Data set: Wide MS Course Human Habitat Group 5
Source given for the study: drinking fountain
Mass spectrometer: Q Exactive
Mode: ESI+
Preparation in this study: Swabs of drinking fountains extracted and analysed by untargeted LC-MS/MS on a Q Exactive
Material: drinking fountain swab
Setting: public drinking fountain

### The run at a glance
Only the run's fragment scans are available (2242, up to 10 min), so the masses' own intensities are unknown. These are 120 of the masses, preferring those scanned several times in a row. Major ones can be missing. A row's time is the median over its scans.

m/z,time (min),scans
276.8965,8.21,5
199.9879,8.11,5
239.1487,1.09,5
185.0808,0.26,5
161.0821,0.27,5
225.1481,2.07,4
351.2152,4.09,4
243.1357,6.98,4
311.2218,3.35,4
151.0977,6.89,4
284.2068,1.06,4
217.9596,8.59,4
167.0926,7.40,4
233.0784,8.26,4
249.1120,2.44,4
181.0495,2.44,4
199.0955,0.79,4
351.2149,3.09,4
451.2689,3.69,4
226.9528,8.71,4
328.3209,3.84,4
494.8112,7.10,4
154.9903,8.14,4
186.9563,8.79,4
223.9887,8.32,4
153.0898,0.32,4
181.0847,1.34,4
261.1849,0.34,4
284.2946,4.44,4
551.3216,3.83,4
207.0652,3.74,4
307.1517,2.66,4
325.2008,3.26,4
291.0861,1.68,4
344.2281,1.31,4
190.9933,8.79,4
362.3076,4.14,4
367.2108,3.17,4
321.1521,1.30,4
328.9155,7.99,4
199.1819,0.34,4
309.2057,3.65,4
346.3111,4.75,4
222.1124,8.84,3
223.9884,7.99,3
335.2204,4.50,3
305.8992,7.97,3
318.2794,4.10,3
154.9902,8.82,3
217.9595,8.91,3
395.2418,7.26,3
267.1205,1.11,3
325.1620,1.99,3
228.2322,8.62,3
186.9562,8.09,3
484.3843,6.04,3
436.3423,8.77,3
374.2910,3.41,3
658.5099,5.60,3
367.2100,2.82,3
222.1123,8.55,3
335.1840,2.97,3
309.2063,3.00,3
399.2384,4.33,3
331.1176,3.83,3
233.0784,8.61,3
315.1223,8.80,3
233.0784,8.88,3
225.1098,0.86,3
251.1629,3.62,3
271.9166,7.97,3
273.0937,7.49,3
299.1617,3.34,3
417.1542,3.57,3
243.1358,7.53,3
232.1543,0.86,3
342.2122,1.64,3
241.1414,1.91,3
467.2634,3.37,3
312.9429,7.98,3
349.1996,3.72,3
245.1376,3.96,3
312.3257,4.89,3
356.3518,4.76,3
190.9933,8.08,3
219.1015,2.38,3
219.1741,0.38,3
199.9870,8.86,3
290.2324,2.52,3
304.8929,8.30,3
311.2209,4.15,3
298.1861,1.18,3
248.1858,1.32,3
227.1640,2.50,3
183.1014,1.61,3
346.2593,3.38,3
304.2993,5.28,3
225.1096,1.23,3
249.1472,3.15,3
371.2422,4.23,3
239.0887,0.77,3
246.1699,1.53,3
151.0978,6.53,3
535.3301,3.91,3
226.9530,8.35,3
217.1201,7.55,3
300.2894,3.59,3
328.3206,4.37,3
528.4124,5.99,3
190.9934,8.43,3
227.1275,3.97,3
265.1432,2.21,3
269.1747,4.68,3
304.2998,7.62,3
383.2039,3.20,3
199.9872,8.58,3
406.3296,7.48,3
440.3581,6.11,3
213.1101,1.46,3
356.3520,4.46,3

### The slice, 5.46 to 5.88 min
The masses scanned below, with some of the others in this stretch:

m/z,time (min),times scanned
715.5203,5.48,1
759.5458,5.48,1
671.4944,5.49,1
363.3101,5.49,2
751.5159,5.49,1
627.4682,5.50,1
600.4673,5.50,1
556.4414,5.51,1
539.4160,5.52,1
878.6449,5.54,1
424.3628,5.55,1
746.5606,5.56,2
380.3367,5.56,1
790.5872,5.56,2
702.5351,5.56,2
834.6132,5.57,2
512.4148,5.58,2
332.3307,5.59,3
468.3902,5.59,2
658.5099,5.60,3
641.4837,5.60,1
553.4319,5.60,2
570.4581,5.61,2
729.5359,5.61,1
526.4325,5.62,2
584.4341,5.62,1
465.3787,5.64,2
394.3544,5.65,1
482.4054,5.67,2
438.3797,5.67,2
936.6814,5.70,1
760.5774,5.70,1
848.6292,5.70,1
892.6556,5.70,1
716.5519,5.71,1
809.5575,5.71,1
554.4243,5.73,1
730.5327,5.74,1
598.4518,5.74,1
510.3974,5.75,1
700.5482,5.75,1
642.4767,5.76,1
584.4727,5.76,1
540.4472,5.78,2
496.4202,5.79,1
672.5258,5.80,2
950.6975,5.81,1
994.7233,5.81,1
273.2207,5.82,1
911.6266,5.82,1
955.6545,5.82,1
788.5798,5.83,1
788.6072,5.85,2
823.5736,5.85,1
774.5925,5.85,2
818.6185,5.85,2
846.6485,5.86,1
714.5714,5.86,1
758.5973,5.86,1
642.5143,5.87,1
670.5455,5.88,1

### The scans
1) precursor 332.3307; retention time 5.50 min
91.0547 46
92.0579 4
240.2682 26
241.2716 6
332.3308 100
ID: [M]+ of C23H42N: Benzyl-dimethyl-tetradecylammonium, CCCCCCCCCCCCCC[N+](C)(C)Cc1ccccc1, or an isomer much like it. (p = 0.95). Likely class: Benzene and substituted derivatives.
Peak formulas, by exact mass: 91.0547 C7H7+ | 240.2682 C16H34N+ (loss of C7H8) | 332.3308 precursor
Ranked candidates for C23H42N [M]+: Benzyl-dimethyl-tetradecylammonium, CCCCCCCCCCCCCC[N+](C)(C)Cc1ccccc1 (48%) | other (52%)

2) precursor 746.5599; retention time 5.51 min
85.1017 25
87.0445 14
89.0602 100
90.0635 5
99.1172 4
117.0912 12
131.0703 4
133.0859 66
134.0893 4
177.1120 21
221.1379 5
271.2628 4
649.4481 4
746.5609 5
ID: [M+NH4]+ of C37H76O13; a weak lead is CCCCCCCCCCCCCOCCOCCOCCOCCOCCOCCOCCOCCOCCOCCOCCOCCO or something close to it. (p = 0.51).
Peak formulas, by exact mass: 85.1017 C6H13+ | 87.0445 C4H7O2+ | 89.0602 C4H9O2+ | 99.1172 C7H15+ | 117.0912 C6H13O2+ | 131.0703 C6H11O3+ | 133.0859 C6H13O3+ | 177.1120 C8H17O4+ | 221.1379 C10H21O5+ | 746.5609 precursor
Ranked candidates for C37H76O13 [M+NH4]+: CCCCCCCCCCCCCOCCOCCOCCOCCOCCOCCOCCOCCOCCOCCOCCOCCO (37%) | CC(C)CCCCCCCCCCOCCOCCOCCOCCOCCOCCOCCOCCOCCOCCOCCOCCO (4%) | other (59%)

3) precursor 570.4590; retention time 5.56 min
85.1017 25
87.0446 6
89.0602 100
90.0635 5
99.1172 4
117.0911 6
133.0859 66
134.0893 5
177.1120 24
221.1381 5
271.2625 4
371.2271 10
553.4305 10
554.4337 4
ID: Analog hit: Polidocanol | CCCCCCCCCCCCOCCOCCOCCOCCOCCOCCOCCOCCOCCO | [M+NH4]+ | delta -30.0106 | -CH2O. Ion C29H64NO9+, neutral C29H60O9. Treat the relationship as a lead only.
Peak formulas, by exact mass: 85.1017 C6H13+ | 87.0446 C4H7O2+ | 89.0602 C4H9O2+ | 99.1172 C7H15+ | 117.0911 C6H13O2+ | 133.0859 C6H13O3+ | 177.1120 C8H17O4+ | 221.1381 C10H21O5+ | 271.2625 C17H35O2+ | 371.2271 C16H35O9+ | 553.4305 C29H61O9+ (loss of NH3)

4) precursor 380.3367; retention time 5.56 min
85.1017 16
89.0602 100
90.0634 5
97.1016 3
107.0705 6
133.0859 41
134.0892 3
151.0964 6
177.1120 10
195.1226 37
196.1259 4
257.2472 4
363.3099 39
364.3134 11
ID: Likely 3,6,9,12-Tetraoxatetracosan-1-ol, CCCCCCCCCCCCOCCOCCOCCOCCO or a close isomer (C20H42O5, [M+NH4]+). (p = 0.82). Likely class: Organooxygen compounds.
Peak formulas, by exact mass: 85.1017 C6H13+ | 107.0705 C4H11O3+ | 151.0964 C6H15O4+ | 195.1226 C8H19O5+ | 363.3099 C20H43O5+ (loss of NH3)

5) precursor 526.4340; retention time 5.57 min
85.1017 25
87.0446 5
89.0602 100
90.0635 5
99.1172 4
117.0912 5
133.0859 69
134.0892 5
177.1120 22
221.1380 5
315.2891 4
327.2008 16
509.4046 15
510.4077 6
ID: Ion C27H60NO8+, likely [M+NH4]+ of C27H56O8; structure open. (p = 0.95). Likely class: Organooxygen compounds.
Peak formulas, by exact mass: 85.1017 C6H13+ | 87.0446 C4H7O2+ | 99.1172 C7H15+ | 117.0912 C6H13O2+ | 327.2008 C14H31O8+ | 509.4046 C27H57O8+ (loss of NH3)
Ranked candidates for C27H56O8 [M+NH4]+: CCCCCCCCCCCCCOCCOCCOCCOCCOCCOCCOCCO (19%) | CCCCCCCCCCCC(C)OCCOCCOCCOCCOCCOCCOCCO (in silico) (10%) | other (71%)

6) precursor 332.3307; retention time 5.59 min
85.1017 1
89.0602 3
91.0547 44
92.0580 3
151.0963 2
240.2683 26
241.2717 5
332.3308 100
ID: [M]+ of C23H42N: Benzyl-dimethyl-tetradecylammonium, CCCCCCCCCCCCCC[N+](C)(C)Cc1ccccc1, or an isomer much like it. (p = 0.94). Likely class: Benzene and substituted derivatives.
Peak formulas, by exact mass: 91.0547 C7H7+ | 240.2683 C16H34N+ (loss of C7H8) | 332.3308 precursor

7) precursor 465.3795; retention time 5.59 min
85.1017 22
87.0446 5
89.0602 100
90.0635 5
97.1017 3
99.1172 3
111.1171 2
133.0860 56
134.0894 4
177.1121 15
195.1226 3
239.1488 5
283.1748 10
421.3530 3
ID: Ion C25H53O7+, likely [M+H]+ of C25H52O7; structure open. (p = 0.99). Likely class: Organooxygen compounds.
Peak formulas, by exact mass: 85.1017 C6H13+ | 87.0446 C4H7O2+ | 239.1488 C10H23O6+ | 283.1748 C12H27O7+

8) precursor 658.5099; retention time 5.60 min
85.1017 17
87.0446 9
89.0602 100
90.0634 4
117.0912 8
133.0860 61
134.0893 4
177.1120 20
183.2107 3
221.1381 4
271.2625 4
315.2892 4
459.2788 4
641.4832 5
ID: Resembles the [M+NH4]+ spectrum of Polidocanol (CCCCCCCCCCCCOCCOCCOCCOCCOCCOCCOCCOCCOCCO, m/z 600.4681); the precursor differs by +C3H6O. Likely C33H68O11, observed as [M+NH4]+. The formula is firmer than the structure.
Peak formulas, by exact mass: 85.1017 C6H13+ | 87.0446 C4H7O2+ | 89.0602 C4H9O2+ | 117.0912 C6H13O2+ | 133.0860 C6H13O3+ | 177.1120 C8H17O4+ | 221.1381 C10H21O5+ | 271.2625 C17H35O2+ | 315.2892 C19H39O3+ | 641.4832 C33H69O11+ (loss of NH3)

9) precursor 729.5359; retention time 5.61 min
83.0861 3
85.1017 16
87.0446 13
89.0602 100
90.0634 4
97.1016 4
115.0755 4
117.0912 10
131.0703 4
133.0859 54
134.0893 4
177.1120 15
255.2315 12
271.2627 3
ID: Elutes with scan 2, and the two masses fit one molecule, C37H76O13, as [M+NH4]+ there and [M+H]+ here. That would make the ion C37H77O13+.
Peak formulas, by exact mass: 85.1017 C6H13+ | 87.0446 C4H7O2+ | 89.0602 C4H9O2+ | 115.0755 C6H11O2+ | 117.0912 C6H13O2+ | 131.0703 C6H11O3+ | 133.0859 C6H13O3+ | 177.1120 C8H17O4+ | 255.2315 C16H31O2+

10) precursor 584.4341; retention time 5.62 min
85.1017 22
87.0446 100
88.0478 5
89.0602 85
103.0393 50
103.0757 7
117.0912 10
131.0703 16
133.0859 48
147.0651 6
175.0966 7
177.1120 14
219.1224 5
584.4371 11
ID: [M+NH4]+ of C29H58O10; a weak lead is CCCCCCCCCCCCCOCCOCCOCCOCCOCCOCCOCCOCC(=O)O or something close to it. (p = 0.50). Likely class: Carboxylic acids and derivatives.
Peak formulas, by exact mass: 85.1017 C6H13+ | 87.0446 C4H7O2+ | 89.0602 C4H9O2+ | 103.0393 C4H7O3+ | 103.0757 C5H11O2+ | 117.0912 C6H13O2+ | 131.0703 C6H11O3+ | 133.0859 C6H13O3+ | 147.0651 C6H11O4+ | 175.0966 C8H15O4+ | 177.1120 C8H17O4+ | 219.1224 C10H19O5+ | 584.4371 precursor
Ranked candidates for C29H58O10 [M+NH4]+: CCCCCCCCCCCCCOCCOCCOCCOCCOCCOCCOCCOCC(=O)O (41%) | other (59%)

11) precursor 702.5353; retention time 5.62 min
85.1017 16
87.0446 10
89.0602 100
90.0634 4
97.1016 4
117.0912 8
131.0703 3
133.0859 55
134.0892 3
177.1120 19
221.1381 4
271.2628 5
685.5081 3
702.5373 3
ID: Ion C35H76NO12+, likely [M+NH4]+ of C35H72O12; structure open. (p = 0.92). Likely class: Organooxygen compounds.
Peak formulas, by exact mass: 85.1017 C6H13+ | 87.0446 C4H7O2+ | 89.0602 C4H9O2+ | 117.0912 C6H13O2+ | 133.0859 C6H13O3+ | 177.1120 C8H17O4+ | 271.2628 C17H35O2+ | 702.5373 precursor

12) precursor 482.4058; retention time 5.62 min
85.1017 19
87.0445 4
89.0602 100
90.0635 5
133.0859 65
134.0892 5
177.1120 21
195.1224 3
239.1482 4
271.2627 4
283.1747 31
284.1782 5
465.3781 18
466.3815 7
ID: Comes out with scan 7, and together they fit one molecule, C25H52O7, as [M+H]+ there and [M+NH4]+ here. The ion is then C25H56NO7+.
Peak formulas, by exact mass: 85.1017 C6H13+ | 283.1747 C12H27O7+ | 465.3781 C25H53O7+ (loss of NH3)

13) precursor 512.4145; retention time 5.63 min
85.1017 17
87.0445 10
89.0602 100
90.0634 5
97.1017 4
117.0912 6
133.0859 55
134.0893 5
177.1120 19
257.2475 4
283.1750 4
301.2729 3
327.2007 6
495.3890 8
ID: [M+NH4]+ of C26H54O8; a weak lead is Dodecylheptaglycol, CCCCCCCCCCCCOCCOCCOCCOCCOCCOCCOCCO or something close to it. (p = 0.69). Likely class: Organooxygen compounds.
Peak formulas, by exact mass: 85.1017 C6H13+ | 87.0445 C4H7O2+ | 89.0602 C4H9O2+ | 117.0912 C6H13O2+ | 133.0859 C6H13O3+ | 177.1120 C8H17O4+ | 257.2475 C16H33O2+ | 327.2007 C14H31O8+ | 495.3890 C26H55O8+ (loss of NH3)

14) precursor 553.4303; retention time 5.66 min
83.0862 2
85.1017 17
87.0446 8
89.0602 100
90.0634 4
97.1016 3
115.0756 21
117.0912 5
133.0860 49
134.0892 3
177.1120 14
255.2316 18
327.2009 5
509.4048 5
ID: Comes out with scan 3, and together they fit one molecule, C29H60O9, as [M+NH4]+ there and [M+H]+ here. So this ion is probably C29H61O9+.
Peak formulas, by exact mass: 85.1017 C6H13+ | 87.0446 C4H7O2+ | 89.0602 C4H9O2+ | 115.0756 C6H11O2+ | 117.0912 C6H13O2+ | 133.0860 C6H13O3+ | 177.1120 C8H17O4+ | 255.2316 C16H31O2+ | 327.2009 C14H31O8+ | 509.4048 C27H57O8+ (loss of C2H4O)
Ranked candidates for C29H60O9 [M+H]+: CCCCCCCCCCCCCOCCOCCOCCOCCOCCOCCOCCOCCO (28%) | other (72%)

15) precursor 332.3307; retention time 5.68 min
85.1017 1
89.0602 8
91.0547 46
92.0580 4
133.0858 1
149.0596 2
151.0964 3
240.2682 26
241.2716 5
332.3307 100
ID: [M]+ of C23H42N: Benzyl-dimethyl-tetradecylammonium, CCCCCCCCCCCCCC[N+](C)(C)Cc1ccccc1, or an isomer much like it. (p = 0.94). Likely class: Benzene and substituted derivatives.
Peak formulas, by exact mass: 91.0547 C7H7+ | 240.2682 C16H34N+ (loss of C7H8) | 332.3307 precursor

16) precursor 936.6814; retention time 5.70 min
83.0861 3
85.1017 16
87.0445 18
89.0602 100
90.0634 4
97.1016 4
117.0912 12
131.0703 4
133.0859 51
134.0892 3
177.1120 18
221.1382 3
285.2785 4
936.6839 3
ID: [M+NH4]+ of C46H94O17; a weak lead is CCCCCCCCCCCCCCOCCOCCOCCOCCOCCOCCOCCOCCOCCOCCOCCOCCOCCOCCOCCOCCO or something close to it. (p = 0.52). Likely class: Organooxygen compounds.
Peak formulas, by exact mass: 85.1017 C6H13+ | 87.0445 C4H7O2+ | 89.0602 C4H9O2+ | 97.1016 C7H13+ | 117.0912 C6H13O2+ | 131.0703 C6H11O3+ | 133.0859 C6H13O3+ | 177.1120 C8H17O4+ | 936.6839 precursor
Ranked candidates for C46H94O17 [M+NH4]+: CCCCCCCCCCCCCCOCCOCCOCCOCCOCCOCCOCCOCCOCCOCCOCCOCCOCCOCCOCCOCCO (41%) | other (59%)

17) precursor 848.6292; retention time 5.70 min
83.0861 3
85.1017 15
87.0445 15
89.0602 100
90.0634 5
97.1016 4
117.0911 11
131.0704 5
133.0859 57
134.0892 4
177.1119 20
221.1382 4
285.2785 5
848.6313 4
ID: Ion C42H90NO15+, likely [M+NH4]+ of C42H86O15; structure open. (p = 0.78). Likely class: Organooxygen compounds.
Peak formulas, by exact mass: 85.1017 C6H13+ | 87.0445 C4H7O2+ | 89.0602 C4H9O2+ | 97.1016 C7H13+ | 117.0911 C6H13O2+ | 131.0704 C6H11O3+ | 133.0859 C6H13O3+ | 177.1119 C8H17O4+ | 285.2785 C18H37O2+ | 848.6313 precursor
Ranked candidates for C42H86O15 [M+NH4]+: CCCCCCCCCCCCCCOCCOCCOCCOCCOCCOCCOCCOCCOCCOCCOCCOCCOCCOCCO (47%) | other (53%)

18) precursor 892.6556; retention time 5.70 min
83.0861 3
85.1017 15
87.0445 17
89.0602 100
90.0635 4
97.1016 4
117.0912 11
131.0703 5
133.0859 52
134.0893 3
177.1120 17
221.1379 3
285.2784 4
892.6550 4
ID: [M+NH4]+ of C44H90O16; a weak lead is CCCCCCCCCCCCCCOCCOCCOCCOCCOCCOCCOCCOCCOCCOCCOCCOCCOCCOCCOCCO or something close to it. (p = 0.52).
Peak formulas, by exact mass: 85.1017 C6H13+ | 87.0445 C4H7O2+ | 89.0602 C4H9O2+ | 97.1016 C7H13+ | 117.0912 C6H13O2+ | 131.0703 C6H11O3+ | 133.0859 C6H13O3+ | 177.1120 C8H17O4+ | 285.2784 C18H37O2+ | 892.6550 precursor
Ranked candidates for C44H90O16 [M+NH4]+: CCCCCCCCCCCCCCOCCOCCOCCOCCOCCOCCOCCOCCOCCOCCOCCOCCOCCOCCOCCO (33%) | other (67%)

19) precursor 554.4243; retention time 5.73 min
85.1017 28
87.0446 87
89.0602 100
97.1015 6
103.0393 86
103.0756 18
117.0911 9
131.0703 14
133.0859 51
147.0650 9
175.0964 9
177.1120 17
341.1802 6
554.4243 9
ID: Ion C28H60NO9+, likely [M+NH4]+ of C28H56O9; structure open. (p = 0.78).
Peak formulas, by exact mass: 85.1017 C6H13+ | 87.0446 C4H7O2+ | 89.0602 C4H9O2+ | 97.1015 C7H13+ | 103.0393 C4H7O3+ | 103.0756 C5H11O2+ | 117.0911 C6H13O2+ | 131.0703 C6H11O3+ | 133.0859 C6H13O3+ | 147.0650 C6H11O4+ | 175.0964 C8H15O4+ | 177.1120 C8H17O4+ | 341.1802 C14H29O9+ | 554.4243 precursor
Ranked candidates for C28H56O9 [M+NH4]+: CCCCCCCCCCCCCCOCCOCCOCCOCCOCCOCCOCC(=O)O (36%) | CCCCCCCCCCCCC(C)OCCOCCOCCOCCOCCOCCOCC(=O)O (10%) | other (54%)

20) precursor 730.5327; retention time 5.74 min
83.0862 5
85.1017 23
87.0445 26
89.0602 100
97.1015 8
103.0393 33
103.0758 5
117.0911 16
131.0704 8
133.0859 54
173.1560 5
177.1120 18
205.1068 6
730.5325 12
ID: [M+NH4]+ of C36H72O13; a weak lead is CCCCCCCCCCCCCCOCCOCCOCCOCCOCCOCCOCCOCCOCCOCCOCC(=O)O or something close to it. (p = 0.51).
Peak formulas, by exact mass: 83.0862 C6H11+ | 85.1017 C6H13+ | 87.0445 C4H7O2+ | 89.0602 C4H9O2+ | 97.1015 C7H13+ | 103.0393 C4H7O3+ | 103.0758 C5H11O2+ | 117.0911 C6H13O2+ | 131.0704 C6H11O3+ | 133.0859 C6H13O3+ | 177.1120 C8H17O4+ | 205.1068 C9H17O5+ | 730.5325 precursor
Ranked candidates for C36H72O13 [M+NH4]+: CCCCCCCCCCCCCCOCCOCCOCCOCCOCCOCCOCCOCCOCCOCCOCC(=O)O (38%) | other (62%)

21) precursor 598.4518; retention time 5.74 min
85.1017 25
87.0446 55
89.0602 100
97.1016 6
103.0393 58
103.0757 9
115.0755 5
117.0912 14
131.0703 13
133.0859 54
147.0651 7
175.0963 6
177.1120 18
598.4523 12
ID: [M+NH4]+ of C30H60O10; a weak lead is CCCCCCCCCCCCCCOCCOCCOCCOCCOCCOCCOCCOCC(=O)O or something close to it. (p = 0.62).
Peak formulas, by exact mass: 85.1017 C6H13+ | 87.0446 C4H7O2+ | 89.0602 C4H9O2+ | 97.1016 C7H13+ | 103.0393 C4H7O3+ | 103.0757 C5H11O2+ | 115.0755 C6H11O2+ | 117.0912 C6H13O2+ | 131.0703 C6H11O3+ | 133.0859 C6H13O3+ | 147.0651 C6H11O4+ | 175.0963 C8H15O4+ | 177.1120 C8H17O4+ | 598.4523 precursor

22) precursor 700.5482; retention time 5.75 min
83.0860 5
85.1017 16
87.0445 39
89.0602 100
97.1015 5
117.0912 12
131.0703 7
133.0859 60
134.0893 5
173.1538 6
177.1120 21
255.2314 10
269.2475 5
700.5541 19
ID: Small ions: 173.1538 C10H21O2+, 133.0859 C6H13O3+, 131.0703 C6H11O3+, 117.0912 C6H13O2+, 89.0602 C4H9O2+, 87.0445 C4H7O2+, 85.1017 C6H13+. Often a marker: 133.0859 (polyethylene glycol unit), 89.0602 (polyethylene glycol unit); isomers are possible.

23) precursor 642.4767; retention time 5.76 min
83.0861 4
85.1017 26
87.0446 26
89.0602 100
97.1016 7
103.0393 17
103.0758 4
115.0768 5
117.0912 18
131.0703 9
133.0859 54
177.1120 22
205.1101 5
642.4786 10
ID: [M+NH4]+ of C32H64O11; a weak lead is CCCCCCCCCCCCCCOCCOCCOCCOCCOCCOCCOCCOCCOCC(=O)O or something close to it. (p = 0.58). Likely class: Carboxylic acids and derivatives.
Peak formulas, by exact mass: 85.1017 C6H13+ | 87.0446 C4H7O2+ | 89.0602 C4H9O2+ | 97.1016 C7H13+ | 103.0393 C4H7O3+ | 103.0758 C5H11O2+ | 117.0912 C6H13O2+ | 131.0703 C6H11O3+ | 133.0859 C6H13O3+ | 177.1120 C8H17O4+ | 642.4786 precursor

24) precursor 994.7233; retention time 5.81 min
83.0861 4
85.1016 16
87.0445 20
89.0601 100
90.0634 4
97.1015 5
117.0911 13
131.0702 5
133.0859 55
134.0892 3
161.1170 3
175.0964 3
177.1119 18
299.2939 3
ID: Ion C49H104NO18+, likely [M+NH4]+ of C49H100O18; structure open. (p = 0.82).
Peak formulas, by exact mass: 85.1016 C6H13+ | 87.0445 C4H7O2+ | 89.0601 C4H9O2+ | 97.1015 C7H13+ | 117.0911 C6H13O2+ | 131.0702 C6H11O3+ | 133.0859 C6H13O3+ | 177.1119 C8H17O4+
Ranked candidates for C49H100O18 [M+NH4]+: CCCCCCCCCCCCCCCOCCOCCOCCOCCOCCOCCOCCOCCOCCOCCOCCOCCOCCOCCOCCOCCOCCO (44%) | other (56%)

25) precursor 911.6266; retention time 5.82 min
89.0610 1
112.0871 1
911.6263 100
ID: Ion formula C45H92NaO16+; adduct and structure open. This ion alone may not settle the call.

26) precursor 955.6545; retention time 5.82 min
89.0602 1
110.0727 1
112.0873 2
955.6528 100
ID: Ion C47H96NaO17+, likely [M+Na]+ of C47H96O17; structure open. (p = 0.90). Likely class: Organooxygen compounds. This ion alone may not settle the call.
Peak formulas, by exact mass: 89.0602 C4H9O2+ | 955.6528 precursor

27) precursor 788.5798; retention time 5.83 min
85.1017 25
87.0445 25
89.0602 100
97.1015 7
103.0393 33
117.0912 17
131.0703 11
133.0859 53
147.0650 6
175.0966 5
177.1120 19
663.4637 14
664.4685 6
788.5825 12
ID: Small ions: 133.0859 C6H13O3+, 131.0703 C6H11O3+, 117.0912 C6H13O2+, 103.0393 C4H7O3+, 97.1015 C7H13+, 89.0602 C4H9O2+, 87.0445 C4H7O2+, 85.1017 C6H13+. Often a marker: 133.0859 (polyethylene glycol unit), 89.0602 (polyethylene glycol unit); isomers are possible.

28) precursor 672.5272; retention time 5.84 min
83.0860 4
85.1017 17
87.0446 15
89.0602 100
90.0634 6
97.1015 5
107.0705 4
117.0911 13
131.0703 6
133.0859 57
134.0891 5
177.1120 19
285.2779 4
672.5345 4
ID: Ion C34H74NO11+, likely [M+NH4]+ of C34H70O11; structure open. (p = 0.99). Likely class: Organooxygen compounds.
Peak formulas, by exact mass: 83.0860 C6H11+ | 85.1017 C6H13+ | 87.0446 C4H7O2+ | 89.0602 C4H9O2+ | 97.1015 C7H13+ | 117.0911 C6H13O2+ | 131.0703 C6H11O3+ | 133.0859 C6H13O3+ | 177.1120 C8H17O4+
Ranked candidates for C34H70O11 [M+NH4]+: CCCCCCCCCCCCCCOCCOCCOCCOCCOCCOCCOCCOCCOCCOCCO (50%) | other (50%)

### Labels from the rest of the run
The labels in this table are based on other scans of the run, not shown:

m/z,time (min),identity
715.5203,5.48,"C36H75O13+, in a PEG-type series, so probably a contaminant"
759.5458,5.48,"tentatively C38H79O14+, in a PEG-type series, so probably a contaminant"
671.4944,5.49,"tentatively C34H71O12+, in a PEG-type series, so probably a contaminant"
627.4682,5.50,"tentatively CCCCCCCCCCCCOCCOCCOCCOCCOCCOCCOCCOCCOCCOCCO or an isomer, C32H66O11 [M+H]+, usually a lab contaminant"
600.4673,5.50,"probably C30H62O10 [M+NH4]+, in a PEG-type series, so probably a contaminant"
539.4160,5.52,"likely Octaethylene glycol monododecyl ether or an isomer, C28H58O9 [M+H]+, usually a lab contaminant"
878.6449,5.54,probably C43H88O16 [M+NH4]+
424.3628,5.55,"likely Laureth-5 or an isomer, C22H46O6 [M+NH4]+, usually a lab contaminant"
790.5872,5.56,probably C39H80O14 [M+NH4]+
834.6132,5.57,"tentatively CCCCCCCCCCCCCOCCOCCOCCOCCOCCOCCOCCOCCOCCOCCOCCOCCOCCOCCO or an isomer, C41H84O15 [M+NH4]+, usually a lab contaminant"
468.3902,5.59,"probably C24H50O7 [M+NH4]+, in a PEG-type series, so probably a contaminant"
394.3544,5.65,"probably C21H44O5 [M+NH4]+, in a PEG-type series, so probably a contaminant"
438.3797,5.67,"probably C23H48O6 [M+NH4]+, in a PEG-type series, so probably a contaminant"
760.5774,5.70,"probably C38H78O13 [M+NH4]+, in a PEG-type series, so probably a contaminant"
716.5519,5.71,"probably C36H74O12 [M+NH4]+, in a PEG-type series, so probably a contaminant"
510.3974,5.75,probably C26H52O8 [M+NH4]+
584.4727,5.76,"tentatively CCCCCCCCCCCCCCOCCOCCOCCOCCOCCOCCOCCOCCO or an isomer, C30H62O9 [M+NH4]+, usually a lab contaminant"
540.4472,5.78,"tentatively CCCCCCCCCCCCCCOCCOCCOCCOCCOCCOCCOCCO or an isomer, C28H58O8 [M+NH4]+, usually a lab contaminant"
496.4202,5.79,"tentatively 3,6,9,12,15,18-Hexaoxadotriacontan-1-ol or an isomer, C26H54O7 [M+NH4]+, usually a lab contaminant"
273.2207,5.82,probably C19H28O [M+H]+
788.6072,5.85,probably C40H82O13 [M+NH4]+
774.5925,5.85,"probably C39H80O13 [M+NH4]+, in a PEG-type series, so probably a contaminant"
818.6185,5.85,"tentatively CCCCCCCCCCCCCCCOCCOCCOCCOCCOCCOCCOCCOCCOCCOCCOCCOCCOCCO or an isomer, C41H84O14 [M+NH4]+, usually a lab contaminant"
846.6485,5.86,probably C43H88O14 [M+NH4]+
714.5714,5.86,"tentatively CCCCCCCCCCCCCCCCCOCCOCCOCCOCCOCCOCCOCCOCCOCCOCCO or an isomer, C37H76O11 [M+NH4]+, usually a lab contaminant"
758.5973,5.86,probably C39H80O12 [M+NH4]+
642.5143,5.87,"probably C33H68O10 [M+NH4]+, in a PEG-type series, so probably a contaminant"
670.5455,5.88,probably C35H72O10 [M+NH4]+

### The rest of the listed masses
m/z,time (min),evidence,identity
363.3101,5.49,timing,"probably [M+H]+ of the molecule that gives 380.3367 (likely 3,6,9,12-Tetraoxatetracosan-1-ol or an isomer), usually a lab contaminant"
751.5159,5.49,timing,"probably [M+Na]+ of the molecule that gives 746.5606 (C37H76O13), usually a lab contaminant"
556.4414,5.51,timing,"probably [M+NH4]+ of the molecule that gives 539.4160 (likely Octaethylene glycol monododecyl ether or an isomer), usually a lab contaminant"
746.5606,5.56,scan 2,"tentatively CCCCCCCCCCCCCOCCOCCOCCOCCOCCOCCOCCOCCOCCOCCOCCOCCO or an isomer, C37H76O13 [M+NH4]+, usually a lab contaminant"
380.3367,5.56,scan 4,"likely 3,6,9,12-Tetraoxatetracosan-1-ol or an isomer, C20H42O5 [M+NH4]+, usually a lab contaminant"
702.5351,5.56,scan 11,probably C35H72O12 [M+NH4]+
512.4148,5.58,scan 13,"tentatively Dodecylheptaglycol or an isomer, C26H54O8 [M+NH4]+, usually a lab contaminant"
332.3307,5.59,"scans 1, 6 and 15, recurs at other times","Benzyl-dimethyl-tetradecylammonium or an isomer, C23H42N [M]+, usually a lab contaminant (perhaps background, or a peak's tail)"
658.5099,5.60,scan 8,probably C33H68O11 [M+NH4]+
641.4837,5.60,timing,probably [M+H]+ of the molecule that gives 658.5099 (C33H68O11)
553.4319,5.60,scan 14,"probably C29H60O9 [M+H]+, in a PEG-type series, so probably a contaminant"
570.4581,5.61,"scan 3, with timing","probably [M+NH4]+ of the molecule that gives 553.4319 (C29H60O9), in a PEG-type series, so probably a contaminant"
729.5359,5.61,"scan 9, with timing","probably [M+H]+ of the molecule that gives 746.5606 (C37H76O13), usually a lab contaminant"
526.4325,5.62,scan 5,"probably C27H56O8 [M+NH4]+, in a PEG-type series, so probably a contaminant"
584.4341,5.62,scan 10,"tentatively CCCCCCCCCCCCCOCCOCCOCCOCCOCCOCCOCCOCC(=O)O or an isomer, C29H58O10 [M+NH4]+, usually a lab contaminant"
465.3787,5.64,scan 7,"probably C25H52O7 [M+H]+, in a PEG-type series, so probably a contaminant"
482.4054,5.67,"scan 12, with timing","probably [M+NH4]+ of the molecule that gives 465.3787 (C25H52O7), in a PEG-type series, so probably a contaminant"
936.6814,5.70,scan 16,"tentatively CCCCCCCCCCCCCCOCCOCCOCCOCCOCCOCCOCCOCCOCCOCCOCCOCCOCCOCCOCCOCCO or an isomer, C46H94O17 [M+NH4]+, usually a lab contaminant"
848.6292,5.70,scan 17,"probably C42H86O15 [M+NH4]+, in a PEG-type series, so probably a contaminant"
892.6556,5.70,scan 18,"tentatively CCCCCCCCCCCCCCOCCOCCOCCOCCOCCOCCOCCOCCOCCOCCOCCOCCOCCOCCOCCO or an isomer, C44H90O16 [M+NH4]+, usually a lab contaminant"
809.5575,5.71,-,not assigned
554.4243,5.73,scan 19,probably C28H56O9 [M+NH4]+
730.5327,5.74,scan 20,"tentatively CCCCCCCCCCCCCCOCCOCCOCCOCCOCCOCCOCCOCCOCCOCCOCC(=O)O or an isomer, C36H72O13 [M+NH4]+, usually a lab contaminant"
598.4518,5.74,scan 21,"tentatively CCCCCCCCCCCCCCOCCOCCOCCOCCOCCOCCOCCOCC(=O)O or an isomer, C30H60O10 [M+NH4]+, usually a lab contaminant"
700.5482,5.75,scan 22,not assigned
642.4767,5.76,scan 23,"tentatively CCCCCCCCCCCCCCOCCOCCOCCOCCOCCOCCOCCOCCOCC(=O)O or an isomer, C32H64O11 [M+NH4]+, usually a lab contaminant"
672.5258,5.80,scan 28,"probably C34H70O11 [M+NH4]+, in a PEG-type series, so probably a contaminant"
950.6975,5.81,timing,probably [M+NH4]+ of the molecule that gives 955.6545 (C47H96O17)
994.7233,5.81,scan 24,"probably C49H100O18 [M+NH4]+, in a PEG-type series, so probably a contaminant"
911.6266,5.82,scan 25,probably C45H92NaO16+
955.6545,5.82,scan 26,probably C47H96O17 [M+Na]+
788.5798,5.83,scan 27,not assigned
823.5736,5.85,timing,"probably [M+Na]+ of the molecule that gives 818.6185 (C41H84O14), usually a lab contaminant"

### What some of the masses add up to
- At 5.52 min, 2 masses probably come from one molecule, likely Octaethylene glycol monododecyl ether or an isomer (C28H58O9), usually a lab contaminant: 539.4160 [M+H]+ and 556.4414 [M+NH4]+.
- At 5.56 min, 3 masses probably come from one molecule, tentatively CCCCCCCCCCCCCOCCOCCOCCOCCOCCOCCOCCOCCOCCOCCOCCOCCO or an isomer (C37H76O13), usually a lab contaminant: 746.5606 [M+NH4]+, 729.5359 [M+H]+ and 751.5159 [M+Na]+.
- At 5.56 min, 2 masses probably come from one molecule, likely 3,6,9,12-Tetraoxatetracosan-1-ol or an isomer (C20H42O5), usually a lab contaminant: 380.3367 [M+NH4]+ and 363.3101 [M+H]+.
- At 5.60 min, 2 masses probably come from one molecule, C33H68O11: 658.5099 [M+NH4]+ and 641.4837 [M+H]+.
- At 5.60 min, 2 masses probably come from one molecule, C29H60O9, in a PEG-type series, so probably a contaminant: 553.4319 [M+H]+ and 570.4581 [M+NH4]+.
- At 5.64 min, 2 masses probably come from one molecule, C25H52O7, in a PEG-type series, so probably a contaminant: 465.3787 [M+H]+ and 482.4054 [M+NH4]+.
- At 5.82 min, 2 masses probably come from one molecule, C47H96O17: 955.6545 [M+Na]+ and 950.6975 [M+NH4]+.
- At 5.85 min, 2 masses probably come from one molecule, tentatively CCCCCCCCCCCCCCCOCCOCCOCCOCCOCCOCCOCCOCCOCCOCCOCCOCCOCCO or an isomer (C41H84O14), usually a lab contaminant: 818.6185 [M+NH4]+ and 823.5736 [M+Na]+.